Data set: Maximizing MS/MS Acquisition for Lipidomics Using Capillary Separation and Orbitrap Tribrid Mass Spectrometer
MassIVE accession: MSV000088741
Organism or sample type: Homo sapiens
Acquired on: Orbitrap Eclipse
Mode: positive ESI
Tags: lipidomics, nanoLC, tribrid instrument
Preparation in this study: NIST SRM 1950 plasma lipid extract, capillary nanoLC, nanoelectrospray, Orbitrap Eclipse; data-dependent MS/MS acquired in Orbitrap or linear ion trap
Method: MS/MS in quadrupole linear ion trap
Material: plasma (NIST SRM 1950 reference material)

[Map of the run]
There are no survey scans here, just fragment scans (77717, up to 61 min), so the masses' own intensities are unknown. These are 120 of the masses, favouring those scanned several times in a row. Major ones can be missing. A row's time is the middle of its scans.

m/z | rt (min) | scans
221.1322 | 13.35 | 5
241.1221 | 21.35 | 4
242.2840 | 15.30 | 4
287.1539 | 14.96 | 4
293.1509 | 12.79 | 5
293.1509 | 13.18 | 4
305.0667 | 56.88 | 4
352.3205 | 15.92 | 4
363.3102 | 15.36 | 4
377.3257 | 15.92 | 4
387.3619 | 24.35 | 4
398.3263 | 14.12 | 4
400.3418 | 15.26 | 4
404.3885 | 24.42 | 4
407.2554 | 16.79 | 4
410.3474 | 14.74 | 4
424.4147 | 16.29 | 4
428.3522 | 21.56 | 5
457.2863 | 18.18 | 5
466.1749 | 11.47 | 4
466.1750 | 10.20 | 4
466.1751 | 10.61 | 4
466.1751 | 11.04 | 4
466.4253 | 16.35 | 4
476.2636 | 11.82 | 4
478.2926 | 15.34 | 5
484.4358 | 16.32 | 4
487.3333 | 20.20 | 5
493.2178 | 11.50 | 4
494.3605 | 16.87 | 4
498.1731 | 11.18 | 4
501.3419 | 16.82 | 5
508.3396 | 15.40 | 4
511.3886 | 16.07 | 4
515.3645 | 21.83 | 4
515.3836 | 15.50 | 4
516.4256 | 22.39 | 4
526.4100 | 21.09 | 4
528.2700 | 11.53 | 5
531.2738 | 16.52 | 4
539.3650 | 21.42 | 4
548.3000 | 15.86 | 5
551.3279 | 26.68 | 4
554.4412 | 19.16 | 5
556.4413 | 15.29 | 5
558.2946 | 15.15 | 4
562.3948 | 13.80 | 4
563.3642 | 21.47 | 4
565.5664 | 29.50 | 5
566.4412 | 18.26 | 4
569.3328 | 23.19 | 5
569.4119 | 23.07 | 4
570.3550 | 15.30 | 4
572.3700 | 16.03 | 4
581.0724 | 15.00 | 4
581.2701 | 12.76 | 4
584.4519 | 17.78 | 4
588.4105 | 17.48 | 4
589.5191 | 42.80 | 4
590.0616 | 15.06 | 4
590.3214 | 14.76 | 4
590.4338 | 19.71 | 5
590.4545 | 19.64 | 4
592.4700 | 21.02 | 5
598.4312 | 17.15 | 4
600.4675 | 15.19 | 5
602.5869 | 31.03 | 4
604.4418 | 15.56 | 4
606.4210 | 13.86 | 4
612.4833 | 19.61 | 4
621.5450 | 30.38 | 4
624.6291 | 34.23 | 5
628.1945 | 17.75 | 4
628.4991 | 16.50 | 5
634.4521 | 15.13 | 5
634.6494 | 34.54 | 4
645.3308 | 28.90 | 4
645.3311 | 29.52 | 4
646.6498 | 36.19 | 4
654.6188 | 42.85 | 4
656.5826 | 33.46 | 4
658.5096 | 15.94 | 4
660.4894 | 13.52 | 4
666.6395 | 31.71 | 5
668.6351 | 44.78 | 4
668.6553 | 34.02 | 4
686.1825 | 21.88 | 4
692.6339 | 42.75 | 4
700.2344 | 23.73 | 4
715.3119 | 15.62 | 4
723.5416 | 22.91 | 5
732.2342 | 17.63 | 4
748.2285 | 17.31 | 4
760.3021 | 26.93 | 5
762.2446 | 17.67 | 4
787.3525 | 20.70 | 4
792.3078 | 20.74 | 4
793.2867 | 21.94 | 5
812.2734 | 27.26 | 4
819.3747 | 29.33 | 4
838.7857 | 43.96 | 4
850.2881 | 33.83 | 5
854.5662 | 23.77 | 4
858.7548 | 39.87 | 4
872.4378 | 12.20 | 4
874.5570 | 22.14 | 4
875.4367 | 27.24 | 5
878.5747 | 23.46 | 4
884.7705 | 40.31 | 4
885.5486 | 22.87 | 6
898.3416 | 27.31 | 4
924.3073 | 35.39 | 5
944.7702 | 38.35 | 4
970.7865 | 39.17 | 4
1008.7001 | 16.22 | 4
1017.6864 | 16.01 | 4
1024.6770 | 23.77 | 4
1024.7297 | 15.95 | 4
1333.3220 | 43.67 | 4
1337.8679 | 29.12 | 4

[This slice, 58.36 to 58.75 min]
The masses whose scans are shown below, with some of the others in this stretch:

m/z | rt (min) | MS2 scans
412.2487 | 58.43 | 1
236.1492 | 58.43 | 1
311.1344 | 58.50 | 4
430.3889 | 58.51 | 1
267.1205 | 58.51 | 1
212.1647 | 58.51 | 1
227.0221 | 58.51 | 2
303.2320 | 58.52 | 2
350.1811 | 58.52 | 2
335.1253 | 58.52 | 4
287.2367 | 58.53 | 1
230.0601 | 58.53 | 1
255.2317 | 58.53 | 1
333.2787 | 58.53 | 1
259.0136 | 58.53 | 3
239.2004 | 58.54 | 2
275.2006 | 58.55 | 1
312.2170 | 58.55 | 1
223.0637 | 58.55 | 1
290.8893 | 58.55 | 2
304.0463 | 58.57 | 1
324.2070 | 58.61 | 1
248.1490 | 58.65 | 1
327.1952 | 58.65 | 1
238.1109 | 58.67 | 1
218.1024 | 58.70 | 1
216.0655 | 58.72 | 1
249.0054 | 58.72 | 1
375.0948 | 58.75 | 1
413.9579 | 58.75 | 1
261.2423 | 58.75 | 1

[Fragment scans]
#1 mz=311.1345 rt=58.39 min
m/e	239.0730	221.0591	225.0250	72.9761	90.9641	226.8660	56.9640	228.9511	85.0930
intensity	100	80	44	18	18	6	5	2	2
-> Reads as siloxane background ion. A better scan would help confirm this. Confidence 0.93.

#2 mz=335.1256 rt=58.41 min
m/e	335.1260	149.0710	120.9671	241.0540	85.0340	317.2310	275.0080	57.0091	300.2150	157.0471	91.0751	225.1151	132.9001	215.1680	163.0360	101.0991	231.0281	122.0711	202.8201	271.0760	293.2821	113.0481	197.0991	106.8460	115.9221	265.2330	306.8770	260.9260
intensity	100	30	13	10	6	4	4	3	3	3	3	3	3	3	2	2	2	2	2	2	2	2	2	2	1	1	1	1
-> Not annotated.

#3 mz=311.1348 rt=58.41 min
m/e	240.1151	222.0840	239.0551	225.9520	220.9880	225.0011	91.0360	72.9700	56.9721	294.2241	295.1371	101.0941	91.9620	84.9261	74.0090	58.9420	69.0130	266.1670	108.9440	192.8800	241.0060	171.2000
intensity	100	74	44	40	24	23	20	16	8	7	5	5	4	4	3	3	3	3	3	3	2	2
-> Reads as siloxane background ion. A better scan would help confirm this. Confidence 0.93.

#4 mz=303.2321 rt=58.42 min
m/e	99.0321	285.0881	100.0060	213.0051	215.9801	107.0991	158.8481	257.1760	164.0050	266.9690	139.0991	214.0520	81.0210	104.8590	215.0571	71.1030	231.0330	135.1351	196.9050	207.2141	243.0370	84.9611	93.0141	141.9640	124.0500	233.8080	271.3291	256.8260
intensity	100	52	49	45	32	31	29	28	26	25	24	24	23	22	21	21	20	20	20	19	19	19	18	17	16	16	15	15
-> Best ion formula, uncertain: C20H31O2+. Much of the strong signal is not assigned to this ion.

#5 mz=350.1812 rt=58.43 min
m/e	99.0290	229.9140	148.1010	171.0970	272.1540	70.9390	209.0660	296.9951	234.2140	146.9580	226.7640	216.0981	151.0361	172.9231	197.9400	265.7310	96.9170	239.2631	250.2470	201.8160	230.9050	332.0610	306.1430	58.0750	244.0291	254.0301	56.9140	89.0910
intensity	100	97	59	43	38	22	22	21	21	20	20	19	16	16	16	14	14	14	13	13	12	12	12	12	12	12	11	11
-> Not annotated.

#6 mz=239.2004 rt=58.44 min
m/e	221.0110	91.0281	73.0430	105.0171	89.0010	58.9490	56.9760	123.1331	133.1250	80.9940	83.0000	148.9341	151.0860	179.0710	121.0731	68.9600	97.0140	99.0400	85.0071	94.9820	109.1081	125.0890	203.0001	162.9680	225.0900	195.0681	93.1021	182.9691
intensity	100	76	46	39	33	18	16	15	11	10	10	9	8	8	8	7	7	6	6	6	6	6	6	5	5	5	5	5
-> Best ion formula, uncertain: C15H27O2+. Much of the strong signal is not assigned to this ion.

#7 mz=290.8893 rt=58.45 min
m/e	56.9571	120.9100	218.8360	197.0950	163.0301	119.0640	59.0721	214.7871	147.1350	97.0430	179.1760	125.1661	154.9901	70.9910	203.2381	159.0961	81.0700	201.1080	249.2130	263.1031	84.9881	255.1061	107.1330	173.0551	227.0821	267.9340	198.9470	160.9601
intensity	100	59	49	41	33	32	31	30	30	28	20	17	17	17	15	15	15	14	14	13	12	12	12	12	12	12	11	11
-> No annotation.

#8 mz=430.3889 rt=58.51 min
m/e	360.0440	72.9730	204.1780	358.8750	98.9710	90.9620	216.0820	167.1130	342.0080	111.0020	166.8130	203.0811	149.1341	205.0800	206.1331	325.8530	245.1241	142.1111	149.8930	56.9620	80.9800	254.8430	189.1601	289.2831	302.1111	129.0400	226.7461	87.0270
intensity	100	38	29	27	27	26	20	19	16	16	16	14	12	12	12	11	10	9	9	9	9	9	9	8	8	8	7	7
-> No confident match or formula.

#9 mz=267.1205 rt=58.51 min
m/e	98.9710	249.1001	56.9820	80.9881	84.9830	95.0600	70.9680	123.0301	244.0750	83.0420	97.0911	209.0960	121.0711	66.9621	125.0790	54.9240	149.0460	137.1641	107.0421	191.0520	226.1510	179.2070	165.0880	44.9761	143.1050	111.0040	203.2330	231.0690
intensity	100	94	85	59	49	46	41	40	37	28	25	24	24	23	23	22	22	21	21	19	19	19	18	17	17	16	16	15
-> No annotation.

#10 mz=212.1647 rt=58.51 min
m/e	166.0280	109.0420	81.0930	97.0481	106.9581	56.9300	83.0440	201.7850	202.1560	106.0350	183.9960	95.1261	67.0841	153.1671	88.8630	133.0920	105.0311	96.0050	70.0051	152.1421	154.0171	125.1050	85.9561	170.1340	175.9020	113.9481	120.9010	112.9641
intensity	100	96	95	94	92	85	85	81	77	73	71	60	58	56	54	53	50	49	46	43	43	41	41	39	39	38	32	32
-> Best ion formula, uncertain: C12H22NO2+.

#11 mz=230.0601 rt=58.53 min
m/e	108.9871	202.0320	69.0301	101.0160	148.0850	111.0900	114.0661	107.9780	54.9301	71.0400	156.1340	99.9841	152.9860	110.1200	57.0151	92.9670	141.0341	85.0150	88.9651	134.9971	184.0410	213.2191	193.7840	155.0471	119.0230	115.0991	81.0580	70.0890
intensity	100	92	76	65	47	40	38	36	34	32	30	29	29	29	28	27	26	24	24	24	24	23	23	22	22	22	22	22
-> Not annotated.

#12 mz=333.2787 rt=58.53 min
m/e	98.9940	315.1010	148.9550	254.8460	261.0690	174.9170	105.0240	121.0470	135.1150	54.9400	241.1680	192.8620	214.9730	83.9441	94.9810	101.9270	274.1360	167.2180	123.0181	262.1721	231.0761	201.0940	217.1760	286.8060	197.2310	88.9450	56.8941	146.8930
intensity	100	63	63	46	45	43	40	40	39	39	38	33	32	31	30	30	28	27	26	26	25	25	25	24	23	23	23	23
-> Best ion formula, uncertain: C22H37O2+. Much of the strong signal is not assigned to this ion.

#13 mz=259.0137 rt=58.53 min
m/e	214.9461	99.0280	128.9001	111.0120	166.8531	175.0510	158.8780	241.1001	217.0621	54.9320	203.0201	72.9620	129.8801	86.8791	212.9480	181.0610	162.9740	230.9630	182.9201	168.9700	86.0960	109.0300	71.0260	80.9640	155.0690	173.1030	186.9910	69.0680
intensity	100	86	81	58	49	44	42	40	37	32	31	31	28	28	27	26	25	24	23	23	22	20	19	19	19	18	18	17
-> No annotation.

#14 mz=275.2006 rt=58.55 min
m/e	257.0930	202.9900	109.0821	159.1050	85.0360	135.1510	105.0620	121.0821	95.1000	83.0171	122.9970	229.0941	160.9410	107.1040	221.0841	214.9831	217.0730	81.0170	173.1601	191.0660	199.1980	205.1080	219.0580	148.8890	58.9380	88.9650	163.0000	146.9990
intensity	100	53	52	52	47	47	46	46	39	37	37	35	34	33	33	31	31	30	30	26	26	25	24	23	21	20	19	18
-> Best ion formula, uncertain: C18H27O2+. Much of the strong signal is not assigned to this ion.

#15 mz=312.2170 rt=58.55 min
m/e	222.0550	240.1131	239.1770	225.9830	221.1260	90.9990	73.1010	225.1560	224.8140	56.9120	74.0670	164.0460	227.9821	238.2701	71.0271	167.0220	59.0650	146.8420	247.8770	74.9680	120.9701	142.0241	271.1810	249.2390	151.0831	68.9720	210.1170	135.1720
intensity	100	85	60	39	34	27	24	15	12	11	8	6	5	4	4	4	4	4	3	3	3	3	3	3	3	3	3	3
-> Best ion formula, uncertain: C17H30NO4+. Much of the strong signal is not assigned to this ion.

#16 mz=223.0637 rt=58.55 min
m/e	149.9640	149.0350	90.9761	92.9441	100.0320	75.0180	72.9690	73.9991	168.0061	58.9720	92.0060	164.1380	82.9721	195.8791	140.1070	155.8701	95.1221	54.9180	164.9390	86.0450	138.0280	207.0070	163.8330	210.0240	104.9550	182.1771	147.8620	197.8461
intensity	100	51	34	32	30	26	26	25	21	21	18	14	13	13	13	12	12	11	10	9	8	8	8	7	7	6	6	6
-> No confident match or formula.

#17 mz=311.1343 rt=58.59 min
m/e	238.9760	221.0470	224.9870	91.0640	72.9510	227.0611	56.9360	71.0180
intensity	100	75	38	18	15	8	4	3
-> Reads as siloxane background ion. A better scan would help confirm this. Confidence 0.93.

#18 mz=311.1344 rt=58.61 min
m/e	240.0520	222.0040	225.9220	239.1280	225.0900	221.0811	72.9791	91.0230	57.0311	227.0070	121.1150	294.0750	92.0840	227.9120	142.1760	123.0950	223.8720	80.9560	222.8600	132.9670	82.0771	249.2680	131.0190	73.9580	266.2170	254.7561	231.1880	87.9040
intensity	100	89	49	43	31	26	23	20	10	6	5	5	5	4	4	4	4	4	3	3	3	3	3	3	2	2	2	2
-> Reads as siloxane background ion. A better scan would help confirm this. Confidence 0.93.

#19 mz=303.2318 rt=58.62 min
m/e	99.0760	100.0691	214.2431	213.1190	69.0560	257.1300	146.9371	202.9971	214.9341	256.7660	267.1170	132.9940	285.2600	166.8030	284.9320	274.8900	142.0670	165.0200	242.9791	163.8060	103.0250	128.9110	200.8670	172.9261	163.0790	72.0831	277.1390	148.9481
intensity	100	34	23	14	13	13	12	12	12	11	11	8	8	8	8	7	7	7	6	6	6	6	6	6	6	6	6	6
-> Best ion formula, uncertain: C20H31O2+. Much of the strong signal is not assigned to this ion.

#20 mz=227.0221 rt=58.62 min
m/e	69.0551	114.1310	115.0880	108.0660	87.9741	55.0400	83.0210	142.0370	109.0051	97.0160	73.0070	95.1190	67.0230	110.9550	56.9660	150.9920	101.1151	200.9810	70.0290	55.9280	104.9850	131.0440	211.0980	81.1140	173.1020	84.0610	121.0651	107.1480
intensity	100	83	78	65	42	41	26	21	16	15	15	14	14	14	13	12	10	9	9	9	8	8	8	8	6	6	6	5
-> Unassigned.

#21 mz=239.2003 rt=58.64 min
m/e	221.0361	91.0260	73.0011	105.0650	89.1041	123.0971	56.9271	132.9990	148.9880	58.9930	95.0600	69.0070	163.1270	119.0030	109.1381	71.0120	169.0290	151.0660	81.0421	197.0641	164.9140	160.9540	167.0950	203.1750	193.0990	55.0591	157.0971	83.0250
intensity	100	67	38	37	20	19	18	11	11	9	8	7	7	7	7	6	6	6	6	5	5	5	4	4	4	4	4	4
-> Best ion formula, uncertain: C15H27O2+. Much of the strong signal is not assigned to this ion.

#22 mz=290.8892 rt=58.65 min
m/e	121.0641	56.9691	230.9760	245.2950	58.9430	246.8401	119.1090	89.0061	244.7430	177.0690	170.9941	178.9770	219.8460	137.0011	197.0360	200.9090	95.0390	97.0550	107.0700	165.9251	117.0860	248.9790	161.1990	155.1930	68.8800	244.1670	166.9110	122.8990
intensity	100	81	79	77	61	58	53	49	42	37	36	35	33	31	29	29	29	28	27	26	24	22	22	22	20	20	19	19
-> No annotation.

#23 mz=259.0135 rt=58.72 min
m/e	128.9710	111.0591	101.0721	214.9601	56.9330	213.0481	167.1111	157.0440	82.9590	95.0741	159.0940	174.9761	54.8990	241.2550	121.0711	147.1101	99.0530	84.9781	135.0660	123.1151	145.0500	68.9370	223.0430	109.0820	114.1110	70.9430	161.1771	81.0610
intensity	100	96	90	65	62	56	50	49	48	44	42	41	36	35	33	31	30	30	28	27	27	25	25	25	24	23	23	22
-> No confident match or formula.

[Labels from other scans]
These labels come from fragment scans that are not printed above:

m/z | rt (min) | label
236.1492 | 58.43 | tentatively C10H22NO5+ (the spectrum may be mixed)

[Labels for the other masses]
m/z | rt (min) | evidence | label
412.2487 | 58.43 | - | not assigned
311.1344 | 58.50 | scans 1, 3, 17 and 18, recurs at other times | probably a siloxane background ion (perhaps background, or a peak's tail)
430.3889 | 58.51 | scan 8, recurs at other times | not assigned (perhaps background, or a peak's tail)
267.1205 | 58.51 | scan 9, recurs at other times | not assigned (perhaps background, or a peak's tail)
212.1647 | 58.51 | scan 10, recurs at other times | tentatively C12H22NO2+ (perhaps background, or a peak's tail)
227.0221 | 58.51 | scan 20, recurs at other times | not assigned (perhaps background, or a peak's tail)
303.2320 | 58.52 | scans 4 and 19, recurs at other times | tentatively C20H31O2+ (the spectrum may be mixed) (perhaps background, or a peak's tail)
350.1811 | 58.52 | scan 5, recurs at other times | not assigned (perhaps background, or a peak's tail)
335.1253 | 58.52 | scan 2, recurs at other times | not assigned (perhaps background, or a peak's tail)
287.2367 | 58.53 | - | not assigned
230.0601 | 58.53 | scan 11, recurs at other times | not assigned (perhaps background, or a peak's tail)
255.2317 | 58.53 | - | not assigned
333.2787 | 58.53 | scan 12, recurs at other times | tentatively C22H37O2+ (the spectrum may be mixed) (perhaps background, or a peak's tail)
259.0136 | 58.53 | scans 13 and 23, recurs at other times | not assigned (perhaps background, or a peak's tail)
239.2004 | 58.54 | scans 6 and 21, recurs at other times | tentatively C15H27O2+ (the spectrum may be mixed) (perhaps background, or a peak's tail)
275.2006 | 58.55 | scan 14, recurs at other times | tentatively C18H27O2+ (the spectrum may be mixed) (perhaps background, or a peak's tail)
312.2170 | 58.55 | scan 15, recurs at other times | tentatively C17H30NO4+ (the spectrum may be mixed) (perhaps background, or a peak's tail)
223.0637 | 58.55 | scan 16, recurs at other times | not assigned (perhaps background, or a peak's tail)
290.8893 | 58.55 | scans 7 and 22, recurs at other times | not assigned (perhaps background, or a peak's tail)
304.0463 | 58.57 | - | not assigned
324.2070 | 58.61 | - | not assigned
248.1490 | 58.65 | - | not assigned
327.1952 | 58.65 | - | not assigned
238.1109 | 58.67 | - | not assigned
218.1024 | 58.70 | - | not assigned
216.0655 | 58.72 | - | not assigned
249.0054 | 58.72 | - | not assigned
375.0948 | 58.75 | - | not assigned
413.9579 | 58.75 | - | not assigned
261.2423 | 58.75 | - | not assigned